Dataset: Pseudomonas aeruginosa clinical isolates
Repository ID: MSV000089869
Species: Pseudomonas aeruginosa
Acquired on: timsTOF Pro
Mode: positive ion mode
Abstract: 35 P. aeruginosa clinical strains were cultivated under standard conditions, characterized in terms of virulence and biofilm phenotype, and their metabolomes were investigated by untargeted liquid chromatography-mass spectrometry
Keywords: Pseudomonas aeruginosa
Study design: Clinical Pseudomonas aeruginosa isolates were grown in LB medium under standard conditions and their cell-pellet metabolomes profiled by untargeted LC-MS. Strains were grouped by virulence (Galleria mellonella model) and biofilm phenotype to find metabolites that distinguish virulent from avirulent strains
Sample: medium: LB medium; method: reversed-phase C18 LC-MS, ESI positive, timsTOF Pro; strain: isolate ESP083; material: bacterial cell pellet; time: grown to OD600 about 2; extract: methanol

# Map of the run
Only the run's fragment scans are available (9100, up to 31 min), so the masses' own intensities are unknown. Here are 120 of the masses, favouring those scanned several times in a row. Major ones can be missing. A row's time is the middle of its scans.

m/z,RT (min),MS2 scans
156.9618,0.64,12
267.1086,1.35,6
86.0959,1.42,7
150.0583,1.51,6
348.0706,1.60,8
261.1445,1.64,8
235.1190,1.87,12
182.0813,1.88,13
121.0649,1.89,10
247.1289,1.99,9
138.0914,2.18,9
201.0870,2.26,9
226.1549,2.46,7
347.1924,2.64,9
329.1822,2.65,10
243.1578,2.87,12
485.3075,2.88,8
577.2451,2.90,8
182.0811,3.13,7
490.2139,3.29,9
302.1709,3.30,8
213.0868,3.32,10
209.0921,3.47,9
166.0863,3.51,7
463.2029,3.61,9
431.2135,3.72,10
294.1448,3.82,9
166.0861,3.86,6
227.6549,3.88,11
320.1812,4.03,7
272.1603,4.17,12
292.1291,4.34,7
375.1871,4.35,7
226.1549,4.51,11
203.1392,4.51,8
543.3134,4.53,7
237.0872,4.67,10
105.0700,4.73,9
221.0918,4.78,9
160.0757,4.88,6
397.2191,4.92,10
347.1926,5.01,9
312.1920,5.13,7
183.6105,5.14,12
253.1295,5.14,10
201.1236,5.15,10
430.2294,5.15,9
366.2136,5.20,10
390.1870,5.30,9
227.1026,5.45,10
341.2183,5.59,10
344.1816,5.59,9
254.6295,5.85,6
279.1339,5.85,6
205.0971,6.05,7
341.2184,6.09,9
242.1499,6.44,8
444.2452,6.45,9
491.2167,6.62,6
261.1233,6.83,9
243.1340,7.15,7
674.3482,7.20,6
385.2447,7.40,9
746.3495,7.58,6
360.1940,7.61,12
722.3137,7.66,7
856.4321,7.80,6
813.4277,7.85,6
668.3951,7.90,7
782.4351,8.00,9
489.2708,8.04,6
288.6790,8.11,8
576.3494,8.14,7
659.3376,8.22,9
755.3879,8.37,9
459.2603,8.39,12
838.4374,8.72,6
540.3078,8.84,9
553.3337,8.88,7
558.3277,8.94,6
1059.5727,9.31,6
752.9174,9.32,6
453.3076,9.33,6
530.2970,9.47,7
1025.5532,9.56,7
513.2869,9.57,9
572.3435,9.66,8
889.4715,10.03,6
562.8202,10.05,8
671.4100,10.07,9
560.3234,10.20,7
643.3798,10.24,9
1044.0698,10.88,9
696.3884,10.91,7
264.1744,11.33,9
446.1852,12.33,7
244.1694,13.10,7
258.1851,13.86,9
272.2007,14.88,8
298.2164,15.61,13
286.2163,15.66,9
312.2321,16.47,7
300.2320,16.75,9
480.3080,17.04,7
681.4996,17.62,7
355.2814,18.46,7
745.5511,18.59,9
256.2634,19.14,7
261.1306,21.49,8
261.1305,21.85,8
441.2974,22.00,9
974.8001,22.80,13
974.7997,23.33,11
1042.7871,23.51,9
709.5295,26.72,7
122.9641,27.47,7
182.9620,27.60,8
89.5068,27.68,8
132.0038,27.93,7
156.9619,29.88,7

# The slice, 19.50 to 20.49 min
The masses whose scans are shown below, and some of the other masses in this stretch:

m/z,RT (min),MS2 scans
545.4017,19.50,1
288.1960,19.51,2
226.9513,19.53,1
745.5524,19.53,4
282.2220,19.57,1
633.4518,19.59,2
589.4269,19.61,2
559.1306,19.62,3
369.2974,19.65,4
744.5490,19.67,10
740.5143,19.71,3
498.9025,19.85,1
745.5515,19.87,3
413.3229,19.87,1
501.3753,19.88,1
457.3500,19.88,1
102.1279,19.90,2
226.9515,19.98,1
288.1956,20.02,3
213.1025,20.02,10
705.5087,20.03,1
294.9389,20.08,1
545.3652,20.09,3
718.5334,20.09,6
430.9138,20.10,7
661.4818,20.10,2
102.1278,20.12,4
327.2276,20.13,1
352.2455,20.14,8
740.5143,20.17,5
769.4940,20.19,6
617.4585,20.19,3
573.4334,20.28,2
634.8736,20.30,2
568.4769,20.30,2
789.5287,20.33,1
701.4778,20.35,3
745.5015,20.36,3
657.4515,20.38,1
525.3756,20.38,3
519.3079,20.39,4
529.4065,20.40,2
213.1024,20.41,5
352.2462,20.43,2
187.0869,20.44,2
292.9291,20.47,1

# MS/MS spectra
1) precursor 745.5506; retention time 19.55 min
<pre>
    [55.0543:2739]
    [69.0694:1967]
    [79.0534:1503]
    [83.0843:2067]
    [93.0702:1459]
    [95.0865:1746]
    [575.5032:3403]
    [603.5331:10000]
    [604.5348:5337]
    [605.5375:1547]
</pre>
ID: Low-mass fragments fit 93.0702 C7H9+, 69.0694 C5H9+, 55.0543 C4H7+.

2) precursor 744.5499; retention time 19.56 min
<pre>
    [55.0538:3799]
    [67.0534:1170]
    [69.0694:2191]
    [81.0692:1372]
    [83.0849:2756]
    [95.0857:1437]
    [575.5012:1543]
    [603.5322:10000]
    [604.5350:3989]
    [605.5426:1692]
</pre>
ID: phosphatidylethanolamine; PE 36:2; C41H78NO8P; [M+H]+.
Peak assignments: 55.0538 C4H7+; 67.0534 C5H7+; 69.0694 C5H9+; 81.0692 C6H9+; 83.0849 C6H11+; 95.0857 C7H11+

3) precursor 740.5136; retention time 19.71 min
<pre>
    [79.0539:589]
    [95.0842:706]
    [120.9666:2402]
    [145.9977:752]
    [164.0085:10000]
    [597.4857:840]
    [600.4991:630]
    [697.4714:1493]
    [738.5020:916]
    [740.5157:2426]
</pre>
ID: Low-mass fragments fit 79.0539 C6H7+.

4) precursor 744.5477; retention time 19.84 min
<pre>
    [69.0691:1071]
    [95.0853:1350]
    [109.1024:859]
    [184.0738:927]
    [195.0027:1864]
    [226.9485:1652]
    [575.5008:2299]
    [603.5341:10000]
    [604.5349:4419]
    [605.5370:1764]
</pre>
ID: Low-mass fragments fit 95.0853 C7H11+.

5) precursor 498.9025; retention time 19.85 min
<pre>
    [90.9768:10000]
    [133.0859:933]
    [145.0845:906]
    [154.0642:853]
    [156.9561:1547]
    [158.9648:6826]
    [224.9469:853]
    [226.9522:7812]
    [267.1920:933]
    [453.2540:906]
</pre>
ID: Likely salt cluster ion.

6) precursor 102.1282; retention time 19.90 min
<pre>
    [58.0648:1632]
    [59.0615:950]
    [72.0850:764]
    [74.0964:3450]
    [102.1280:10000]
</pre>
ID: Ion C6H16N+, likely [M+H]+ of C6H15N; structure open. Likely class: Organonitrogen compounds.
Chance of each structure for C6H15N [M+H]+: Triethylamine, CCN(CC)CC 0.45; something else 0.55
Peak assignments: 58.0648 C3H8N+; 74.0964 C4H12N+; 102.1280 precursor

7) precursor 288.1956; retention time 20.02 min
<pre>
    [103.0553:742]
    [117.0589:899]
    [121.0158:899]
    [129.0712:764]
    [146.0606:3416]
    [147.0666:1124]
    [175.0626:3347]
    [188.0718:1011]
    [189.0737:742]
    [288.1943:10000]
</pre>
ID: Composition C18H26NO2+; not identified further.
Peak assignments: 146.0606 C9H8NO+; 175.0626 C10H9NO2+•; 288.1943 precursor

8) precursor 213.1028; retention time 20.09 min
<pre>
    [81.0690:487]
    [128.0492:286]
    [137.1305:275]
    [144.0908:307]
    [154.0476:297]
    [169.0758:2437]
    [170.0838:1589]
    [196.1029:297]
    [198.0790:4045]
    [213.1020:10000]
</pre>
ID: Neutral formula C13H12N2O ([M+H]+); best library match Harmine, SMILES c1(C)nccc2c1[nH]c1cc(OC)ccc12. (Alkaloids and derivatives > Harmala alkaloids).
Peak assignments: 128.0492 C9H6N+; 169.0758 C11H9N2+; 170.0838 C11H10N2+•; 198.0790 C12H10N2O+•; 213.1020 precursor

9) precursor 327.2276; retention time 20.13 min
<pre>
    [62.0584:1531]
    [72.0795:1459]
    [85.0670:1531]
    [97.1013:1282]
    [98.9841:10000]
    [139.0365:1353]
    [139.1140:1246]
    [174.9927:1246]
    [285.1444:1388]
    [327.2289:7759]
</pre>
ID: Low-mass fragments fit 97.1013 C7H13+.

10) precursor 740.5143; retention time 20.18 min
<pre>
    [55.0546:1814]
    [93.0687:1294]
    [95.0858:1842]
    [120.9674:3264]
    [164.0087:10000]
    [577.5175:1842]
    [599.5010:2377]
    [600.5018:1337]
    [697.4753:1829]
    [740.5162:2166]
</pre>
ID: Low-mass fragments fit 95.0858 C7H11+, 55.0546 C4H7+.

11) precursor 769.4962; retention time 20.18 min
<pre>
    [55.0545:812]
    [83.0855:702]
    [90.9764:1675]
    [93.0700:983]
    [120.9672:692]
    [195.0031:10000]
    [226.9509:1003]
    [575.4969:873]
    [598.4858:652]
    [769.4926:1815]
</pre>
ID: Ion formula probably C40H75NaO10P+.
Peak assignments: 55.0545 C4H7+; 83.0855 C6H11+; 93.0700 C7H9+; 195.0031 C3H9NaO6P+; 769.4926 precursor

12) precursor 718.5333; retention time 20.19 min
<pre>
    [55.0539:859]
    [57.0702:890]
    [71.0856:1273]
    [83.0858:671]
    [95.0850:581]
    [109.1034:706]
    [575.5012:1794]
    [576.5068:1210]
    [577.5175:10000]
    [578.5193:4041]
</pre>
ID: Low-mass fragments fit 95.0850 C7H11+, 83.0858 C6H11+, 71.0856 C5H11+, 57.0702 C4H9+, 55.0539 C4H7+.

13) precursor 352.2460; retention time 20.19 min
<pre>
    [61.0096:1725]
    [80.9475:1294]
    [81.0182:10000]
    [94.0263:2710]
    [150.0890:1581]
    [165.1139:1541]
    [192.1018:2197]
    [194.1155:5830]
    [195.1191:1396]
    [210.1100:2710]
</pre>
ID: Ion C18H35NNaO4+, likely [M+Na]+ of C18H35NO4; structure open.
Chance of each structure for C18H35NO4 [M+Na]+: CCCCCCCCC1OOC(CCCCCCCC(N)=O)O1 (in silico) 0.19; something else 0.81
Peak assignments: 94.0263 C3H5NNaO+; 150.0890 C7H13NNaO+; 165.1139 C10H15NO+•; 194.1155 C9H17NNaO2+; 210.1100 C9H17NNaO3+

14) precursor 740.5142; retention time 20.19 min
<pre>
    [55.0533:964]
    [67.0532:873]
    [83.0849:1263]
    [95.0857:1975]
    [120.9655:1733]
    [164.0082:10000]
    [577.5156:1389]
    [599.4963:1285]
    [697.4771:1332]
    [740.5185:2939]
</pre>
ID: Mass differences fit C2H8NO4P to 599.4963. Low-mass fragments fit 95.0857 C7H11+, 83.0849 C6H11+.

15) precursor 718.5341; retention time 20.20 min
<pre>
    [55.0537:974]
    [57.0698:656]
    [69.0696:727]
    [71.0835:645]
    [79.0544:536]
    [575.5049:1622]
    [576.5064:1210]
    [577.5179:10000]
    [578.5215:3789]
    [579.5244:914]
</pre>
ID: Composition C39H77NO8P+; not identified further. Likely class: Glycerophospholipids.
Peak assignments: 55.0537 C4H7+; 57.0698 C4H9+; 69.0696 C5H9+; 79.0544 C6H7+; 575.5049 C37H67O4+; 577.5179 C37H69O4+

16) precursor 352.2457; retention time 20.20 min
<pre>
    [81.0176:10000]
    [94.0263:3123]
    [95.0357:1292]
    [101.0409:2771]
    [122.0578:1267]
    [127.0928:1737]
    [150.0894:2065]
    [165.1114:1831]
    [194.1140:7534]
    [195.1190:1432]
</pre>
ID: Ion C18H35NNaO4+, likely [M+Na]+ of C18H35NO4; structure open. This scan alone may not settle the call.
Chance of each structure for C18H35NO4 [M+Na]+: CCCCCCCCC1OOC(CCCCCCCC(N)=O)O1 (in silico) 0.14; something else 0.86
Peak assignments: 94.0263 C3H5NNaO+; 95.0357 C5H5NO+•; 122.0578 C5H9NNaO+; 150.0894 C7H13NNaO+; 165.1114 C7H17O4+

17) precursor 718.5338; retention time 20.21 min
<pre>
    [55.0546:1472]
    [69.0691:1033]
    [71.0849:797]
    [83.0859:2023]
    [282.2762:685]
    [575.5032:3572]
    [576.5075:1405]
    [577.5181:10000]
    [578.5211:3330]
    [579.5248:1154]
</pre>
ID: Composition C39H77NO8P+; not identified further. Likely class: Glycerophospholipids.
Peak assignments: 55.0546 C4H7+; 69.0691 C5H9+; 71.0849 C5H11+; 83.0859 C6H11+; 575.5032 C37H67O4+; 577.5181 C37H69O4+

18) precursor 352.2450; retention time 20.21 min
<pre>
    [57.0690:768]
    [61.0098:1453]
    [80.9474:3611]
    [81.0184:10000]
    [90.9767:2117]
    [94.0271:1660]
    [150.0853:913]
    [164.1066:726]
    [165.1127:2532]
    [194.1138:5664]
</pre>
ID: Ion formula probably C18H35NNaO4+. This scan alone may not settle the call.
Chance of each structure for C18H35NO4 [M+Na]+: CCCCCCCCC1OOC(CCCCCCCC(N)=O)O1 (in silico) 0.11; something else 0.89
Peak assignments: 57.0690 C4H9+; 94.0271 C3H5NNaO+; 164.1066 C10H14NO+; 165.1127 C7H17O4+

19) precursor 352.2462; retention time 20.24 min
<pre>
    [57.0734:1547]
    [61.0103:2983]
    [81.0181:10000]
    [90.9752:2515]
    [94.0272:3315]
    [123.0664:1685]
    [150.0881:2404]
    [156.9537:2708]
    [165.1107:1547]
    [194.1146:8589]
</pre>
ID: Ion C18H35NNaO4+, likely [M+Na]+ of C18H35NO4; structure open. This scan alone may not settle the call.
Chance of each structure for C18H35NO4 [M+Na]+: CCCCCCCCC1OOC(CCCCCCCC(N)=O)O1 (in silico) 0.14; something else 0.86
Peak assignments: 94.0272 C3H5NNaO+; 150.0881 C7H13NNaO+; 194.1146 C9H17NNaO2+

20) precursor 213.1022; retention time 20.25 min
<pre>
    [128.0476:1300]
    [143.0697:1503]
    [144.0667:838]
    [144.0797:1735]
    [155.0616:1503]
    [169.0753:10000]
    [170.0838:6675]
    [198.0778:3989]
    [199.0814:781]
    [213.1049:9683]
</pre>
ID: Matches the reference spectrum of Harmine. Formula C13H12N2O, ion [M+H]+, structure COc1ccc2c(c1)[nH]c1c(C)nccc12. Class: Harmala alkaloids.
Peak assignments: 169.0753 C11H9N2+; 170.0838 C11H10N2+•; 198.0778 C12H10N2O+•

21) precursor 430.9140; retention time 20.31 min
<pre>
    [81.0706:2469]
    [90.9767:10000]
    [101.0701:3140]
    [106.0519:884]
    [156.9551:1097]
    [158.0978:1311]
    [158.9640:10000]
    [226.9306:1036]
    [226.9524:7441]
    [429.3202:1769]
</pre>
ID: Likely salt cluster ion.

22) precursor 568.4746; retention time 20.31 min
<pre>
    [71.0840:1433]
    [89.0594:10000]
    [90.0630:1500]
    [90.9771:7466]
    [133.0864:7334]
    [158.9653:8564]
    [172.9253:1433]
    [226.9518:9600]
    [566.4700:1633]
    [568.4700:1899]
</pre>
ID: Low-mass fragments fit 133.0864 C6H13O3+, 89.0594 C4H9O2+. Possible markers: 133.0864 (polyethylene glycol unit), 89.0594 (polyethylene glycol unit).

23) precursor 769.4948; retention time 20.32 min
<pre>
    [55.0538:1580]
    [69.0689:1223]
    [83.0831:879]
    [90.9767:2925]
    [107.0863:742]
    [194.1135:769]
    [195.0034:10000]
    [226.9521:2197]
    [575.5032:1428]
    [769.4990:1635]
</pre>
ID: Low-mass fragments fit 55.0538 C4H7+.

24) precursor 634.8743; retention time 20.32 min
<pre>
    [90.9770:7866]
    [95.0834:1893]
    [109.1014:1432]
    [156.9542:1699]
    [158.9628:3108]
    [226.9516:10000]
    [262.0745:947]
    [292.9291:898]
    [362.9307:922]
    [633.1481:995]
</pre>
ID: Likely salt cluster ion. This scan alone may not settle the call.

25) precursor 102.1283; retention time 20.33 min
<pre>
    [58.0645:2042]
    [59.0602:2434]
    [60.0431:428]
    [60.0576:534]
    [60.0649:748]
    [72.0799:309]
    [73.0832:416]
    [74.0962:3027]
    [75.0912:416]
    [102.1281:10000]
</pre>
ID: Mass differences fit C2H4 to 74.0962. Low-mass fragments fit 74.0962 C4H12N+, 58.0645 C3H8N+.

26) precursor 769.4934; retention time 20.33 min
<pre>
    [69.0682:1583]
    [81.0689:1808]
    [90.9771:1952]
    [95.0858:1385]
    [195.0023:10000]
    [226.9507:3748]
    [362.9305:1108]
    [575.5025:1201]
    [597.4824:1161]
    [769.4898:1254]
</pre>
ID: Low-mass fragments fit 95.0858 C7H11+.

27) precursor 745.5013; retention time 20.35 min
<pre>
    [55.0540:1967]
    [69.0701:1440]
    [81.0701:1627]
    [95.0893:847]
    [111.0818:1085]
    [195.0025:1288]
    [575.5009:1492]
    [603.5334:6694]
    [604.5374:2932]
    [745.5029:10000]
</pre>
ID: Ion formula probably C40H74O10P+.
Peak assignments: 55.0540 C4H7+; 69.0701 C5H9+; 81.0701 C6H9+; 603.5334 C39H71O4+; 745.5029 precursor

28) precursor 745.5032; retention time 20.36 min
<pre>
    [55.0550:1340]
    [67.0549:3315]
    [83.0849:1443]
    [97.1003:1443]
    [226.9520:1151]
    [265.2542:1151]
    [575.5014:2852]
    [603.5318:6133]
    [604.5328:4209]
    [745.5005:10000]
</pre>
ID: Ion formula probably C40H74O10P+. This scan alone may not settle the call.

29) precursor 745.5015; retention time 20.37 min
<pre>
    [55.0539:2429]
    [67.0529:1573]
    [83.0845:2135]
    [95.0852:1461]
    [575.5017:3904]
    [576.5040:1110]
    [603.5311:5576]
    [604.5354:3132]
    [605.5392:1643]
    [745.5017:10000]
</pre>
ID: Ion formula probably C40H74O10P+. This scan alone may not settle the call.

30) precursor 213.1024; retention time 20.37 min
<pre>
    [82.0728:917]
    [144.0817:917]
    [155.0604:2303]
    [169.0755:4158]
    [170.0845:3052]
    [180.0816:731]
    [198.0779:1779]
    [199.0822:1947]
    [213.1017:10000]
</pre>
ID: [M+H]+ of C13H12N2O, probably Harmine, COc1ccc2c(c1)[nH]c1c(C)nccc12. Likely class: Harmala alkaloids.
Chance of each structure for C13H12N2O [M+H]+: Harmine, COc1ccc2c(c1)[nH]c1c(C)nccc12 0.85; something else 0.15
Peak assignments: 144.0817 C10H10N+; 155.0604 C10H7N2+; 169.0755 C11H9N2+; 170.0845 C11H10N2+•; 198.0779 C12H10N2O+•; 213.1017 precursor

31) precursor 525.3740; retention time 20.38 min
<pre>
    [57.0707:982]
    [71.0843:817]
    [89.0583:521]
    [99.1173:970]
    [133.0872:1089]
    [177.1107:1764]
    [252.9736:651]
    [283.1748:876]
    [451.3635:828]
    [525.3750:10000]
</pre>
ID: Low-mass fragments fit 99.1173 C7H15+.

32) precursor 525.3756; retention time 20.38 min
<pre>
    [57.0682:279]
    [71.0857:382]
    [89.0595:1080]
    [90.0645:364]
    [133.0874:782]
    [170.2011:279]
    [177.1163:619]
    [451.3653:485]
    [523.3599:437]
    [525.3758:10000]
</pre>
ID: Low-mass fragments fit 89.0595 C4H9O2+, 71.0857 C5H11+. Possible markers: 89.0595 (polyethylene glycol unit).

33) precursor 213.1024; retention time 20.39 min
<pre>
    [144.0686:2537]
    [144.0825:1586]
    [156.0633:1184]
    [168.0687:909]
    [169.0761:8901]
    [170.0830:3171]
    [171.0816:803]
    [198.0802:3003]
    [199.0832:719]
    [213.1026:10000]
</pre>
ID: Tentatively Harmine, COc1ccc2c(c1)[nH]c1c(C)nccc12 or a related isomer (C13H12N2O, [M+H]+). This scan alone may not settle the call.
Chance of each structure for C13H12N2O [M+H]+: Harmine, COc1ccc2c(c1)[nH]c1c(C)nccc12 0.39; 6-Methoxyharman, COc1ccc2[nH]c3c(C)nccc3c2c1 0.14; 7-methoxy-1-methyl-2H-pyrido[3,4-b]indole, COc1ccc2c3cc[nH]c(C)c-3nc2c1 0.04; something else 0.43
Peak assignments: 144.0686 C9H8N2+•; 168.0687 C11H8N2+•; 169.0761 C11H9N2+; 170.0830 C11H10N2+•; 213.1026 precursor

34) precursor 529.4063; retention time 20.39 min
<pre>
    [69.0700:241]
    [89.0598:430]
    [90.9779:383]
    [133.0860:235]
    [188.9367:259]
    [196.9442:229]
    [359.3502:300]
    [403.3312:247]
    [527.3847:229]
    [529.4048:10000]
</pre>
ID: Low-mass fragments fit 133.0860 C6H13O3+, 89.0598 C4H9O2+, 69.0700 C5H9+. Possible markers: 133.0860 (polyethylene glycol unit), 89.0598 (polyethylene glycol unit).

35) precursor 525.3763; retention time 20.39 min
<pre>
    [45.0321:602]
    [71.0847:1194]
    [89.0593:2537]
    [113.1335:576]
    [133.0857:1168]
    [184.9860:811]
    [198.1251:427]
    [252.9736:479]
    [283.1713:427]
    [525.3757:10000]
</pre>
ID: Ion formula probably C30H53O7+. This scan alone may not settle the call.
Peak assignments: 71.0847 C5H11+; 113.1335 C8H17+; 525.3757 precursor

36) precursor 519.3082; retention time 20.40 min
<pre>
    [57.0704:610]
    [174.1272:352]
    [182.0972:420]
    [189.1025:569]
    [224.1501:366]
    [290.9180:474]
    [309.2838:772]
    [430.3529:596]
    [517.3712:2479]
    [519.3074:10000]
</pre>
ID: Low-mass fragments fit 174.1272 C12H16N+, 57.0704 C4H9+.

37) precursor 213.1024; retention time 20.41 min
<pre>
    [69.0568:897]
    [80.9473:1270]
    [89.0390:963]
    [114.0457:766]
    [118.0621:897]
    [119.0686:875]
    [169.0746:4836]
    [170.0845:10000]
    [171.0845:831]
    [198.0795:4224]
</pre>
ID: Ion C13H13N2O+, likely [M+H]+ of C13H12N2O; structure open.
Chance of each structure for C13H12N2O [M+H]+: Harmine, COc1ccc2c(c1)[nH]c1c(C)nccc12 0.39; 6-Methoxyharman, COc1ccc2[nH]c3c(C)nccc3c2c1 0.10; something else 0.51
Peak assignments: 89.0390 C7H5+; 170.0845 C11H10N2+•; 198.0795 C12H10N2O+•

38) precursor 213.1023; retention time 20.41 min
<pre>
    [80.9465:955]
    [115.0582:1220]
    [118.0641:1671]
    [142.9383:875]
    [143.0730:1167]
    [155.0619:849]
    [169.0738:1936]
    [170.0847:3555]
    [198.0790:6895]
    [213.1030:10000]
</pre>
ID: Ion C13H13N2O+, likely [M+H]+ of C13H12N2O; structure open.
Chance of each structure for C13H12N2O [M+H]+: Harmine, COc1ccc2c(c1)[nH]c1c(C)nccc12 0.39; 6-Methoxyharman, COc1ccc2[nH]c3c(C)nccc3c2c1 0.12; something else 0.49
Peak assignments: 143.0730 C10H9N+•; 170.0847 C11H10N2+•; 198.0790 C12H10N2O+•; 213.1030 precursor

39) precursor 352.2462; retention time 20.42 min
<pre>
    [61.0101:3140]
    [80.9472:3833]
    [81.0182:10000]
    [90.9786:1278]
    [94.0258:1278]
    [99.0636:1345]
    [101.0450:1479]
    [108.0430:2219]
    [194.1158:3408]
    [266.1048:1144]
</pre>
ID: Ion formula probably C18H35NNaO4+.
Chance of each structure for C18H35NO4 [M+Na]+: CCCCCCCCC1OOC(CCCCCCCC(N)=O)O1 (in silico) 0.14; something else 0.86
Peak assignments: 94.0258 C3H5NNaO+; 194.1158 C9H17NNaO2+

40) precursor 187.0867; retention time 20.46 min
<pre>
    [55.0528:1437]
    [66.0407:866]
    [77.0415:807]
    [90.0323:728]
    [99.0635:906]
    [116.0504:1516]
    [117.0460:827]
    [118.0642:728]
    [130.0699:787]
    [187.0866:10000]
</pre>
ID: Composition C11H11N2O+; not identified further. This scan alone may not settle the call.

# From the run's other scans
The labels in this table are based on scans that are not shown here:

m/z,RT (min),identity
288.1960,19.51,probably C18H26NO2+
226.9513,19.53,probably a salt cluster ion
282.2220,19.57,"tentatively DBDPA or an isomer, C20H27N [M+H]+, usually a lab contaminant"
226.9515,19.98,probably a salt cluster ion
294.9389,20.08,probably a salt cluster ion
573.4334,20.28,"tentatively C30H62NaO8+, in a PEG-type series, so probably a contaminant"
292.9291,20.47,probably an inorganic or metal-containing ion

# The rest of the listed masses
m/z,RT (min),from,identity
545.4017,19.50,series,"probably an ethoxylated polymer, in a series with steps of C2H4O"
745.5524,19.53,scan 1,unknown
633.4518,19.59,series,"probably an ethoxylated polymer, in a series with steps of C2H4O"
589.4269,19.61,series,"probably an ethoxylated polymer, in a series with steps of C2H4O"
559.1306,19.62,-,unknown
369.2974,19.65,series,"probably an ethoxylated polymer, in a series with steps of C2H4O"
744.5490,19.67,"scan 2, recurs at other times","PE 36:2, C41H78NO8P [M+H]+ (perhaps background, or a peak's tail)"
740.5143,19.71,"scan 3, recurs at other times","unknown (perhaps background, or a peak's tail)"
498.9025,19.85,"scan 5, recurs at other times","probably a salt cluster ion (perhaps background, or a peak's tail)"
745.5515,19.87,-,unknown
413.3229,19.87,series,"probably an ethoxylated polymer, in a series with steps of C2H4O"
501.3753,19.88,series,"probably an ethoxylated polymer, in a series with steps of C2H4O"
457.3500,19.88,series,"probably an ethoxylated polymer, in a series with steps of C2H4O"
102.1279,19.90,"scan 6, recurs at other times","probably C6H15N [M+H]+ (perhaps background, or a peak's tail)"
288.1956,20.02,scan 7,C18H26NO2+
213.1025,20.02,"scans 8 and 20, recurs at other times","putatively Harmine, C13H12N2O [M+H]+ (perhaps background, or a peak's tail)"
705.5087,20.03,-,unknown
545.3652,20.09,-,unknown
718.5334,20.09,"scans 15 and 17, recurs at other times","C39H77NO8P+ (perhaps background, or a peak's tail)"
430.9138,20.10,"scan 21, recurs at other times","probably a salt cluster ion (perhaps background, or a peak's tail)"
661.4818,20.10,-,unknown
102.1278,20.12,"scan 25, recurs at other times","unknown (perhaps background, or a peak's tail)"
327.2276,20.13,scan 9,unknown
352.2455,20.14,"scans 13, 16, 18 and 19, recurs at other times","probably C18H35NO4 [M+Na]+ (perhaps background, or a peak's tail)"
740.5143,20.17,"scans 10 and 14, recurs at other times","unknown (perhaps background, or a peak's tail)"
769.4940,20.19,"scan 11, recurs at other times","tentatively C40H75NaO10P+ (perhaps background, or a peak's tail)"
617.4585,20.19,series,"probably an ethoxylated polymer, in a series with steps of C2H4O"
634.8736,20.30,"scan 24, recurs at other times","probably a salt cluster ion (perhaps background, or a peak's tail)"
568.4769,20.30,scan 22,unknown
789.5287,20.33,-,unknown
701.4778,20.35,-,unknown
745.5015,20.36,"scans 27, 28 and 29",tentatively C40H74O10P+
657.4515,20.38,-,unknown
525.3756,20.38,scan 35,tentatively C30H53O7+
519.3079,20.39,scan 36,unknown
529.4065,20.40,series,"probably an ethoxylated polymer, in a series with steps of C2H4O"
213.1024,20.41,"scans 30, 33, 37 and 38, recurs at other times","likely Harmine, C13H12N2O [M+H]+ (perhaps background, or a peak's tail)"
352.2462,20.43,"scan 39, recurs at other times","tentatively C18H35NNaO4+ (perhaps background, or a peak's tail)"
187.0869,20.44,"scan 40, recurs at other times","probably C11H11N2O+ (perhaps background, or a peak's tail)"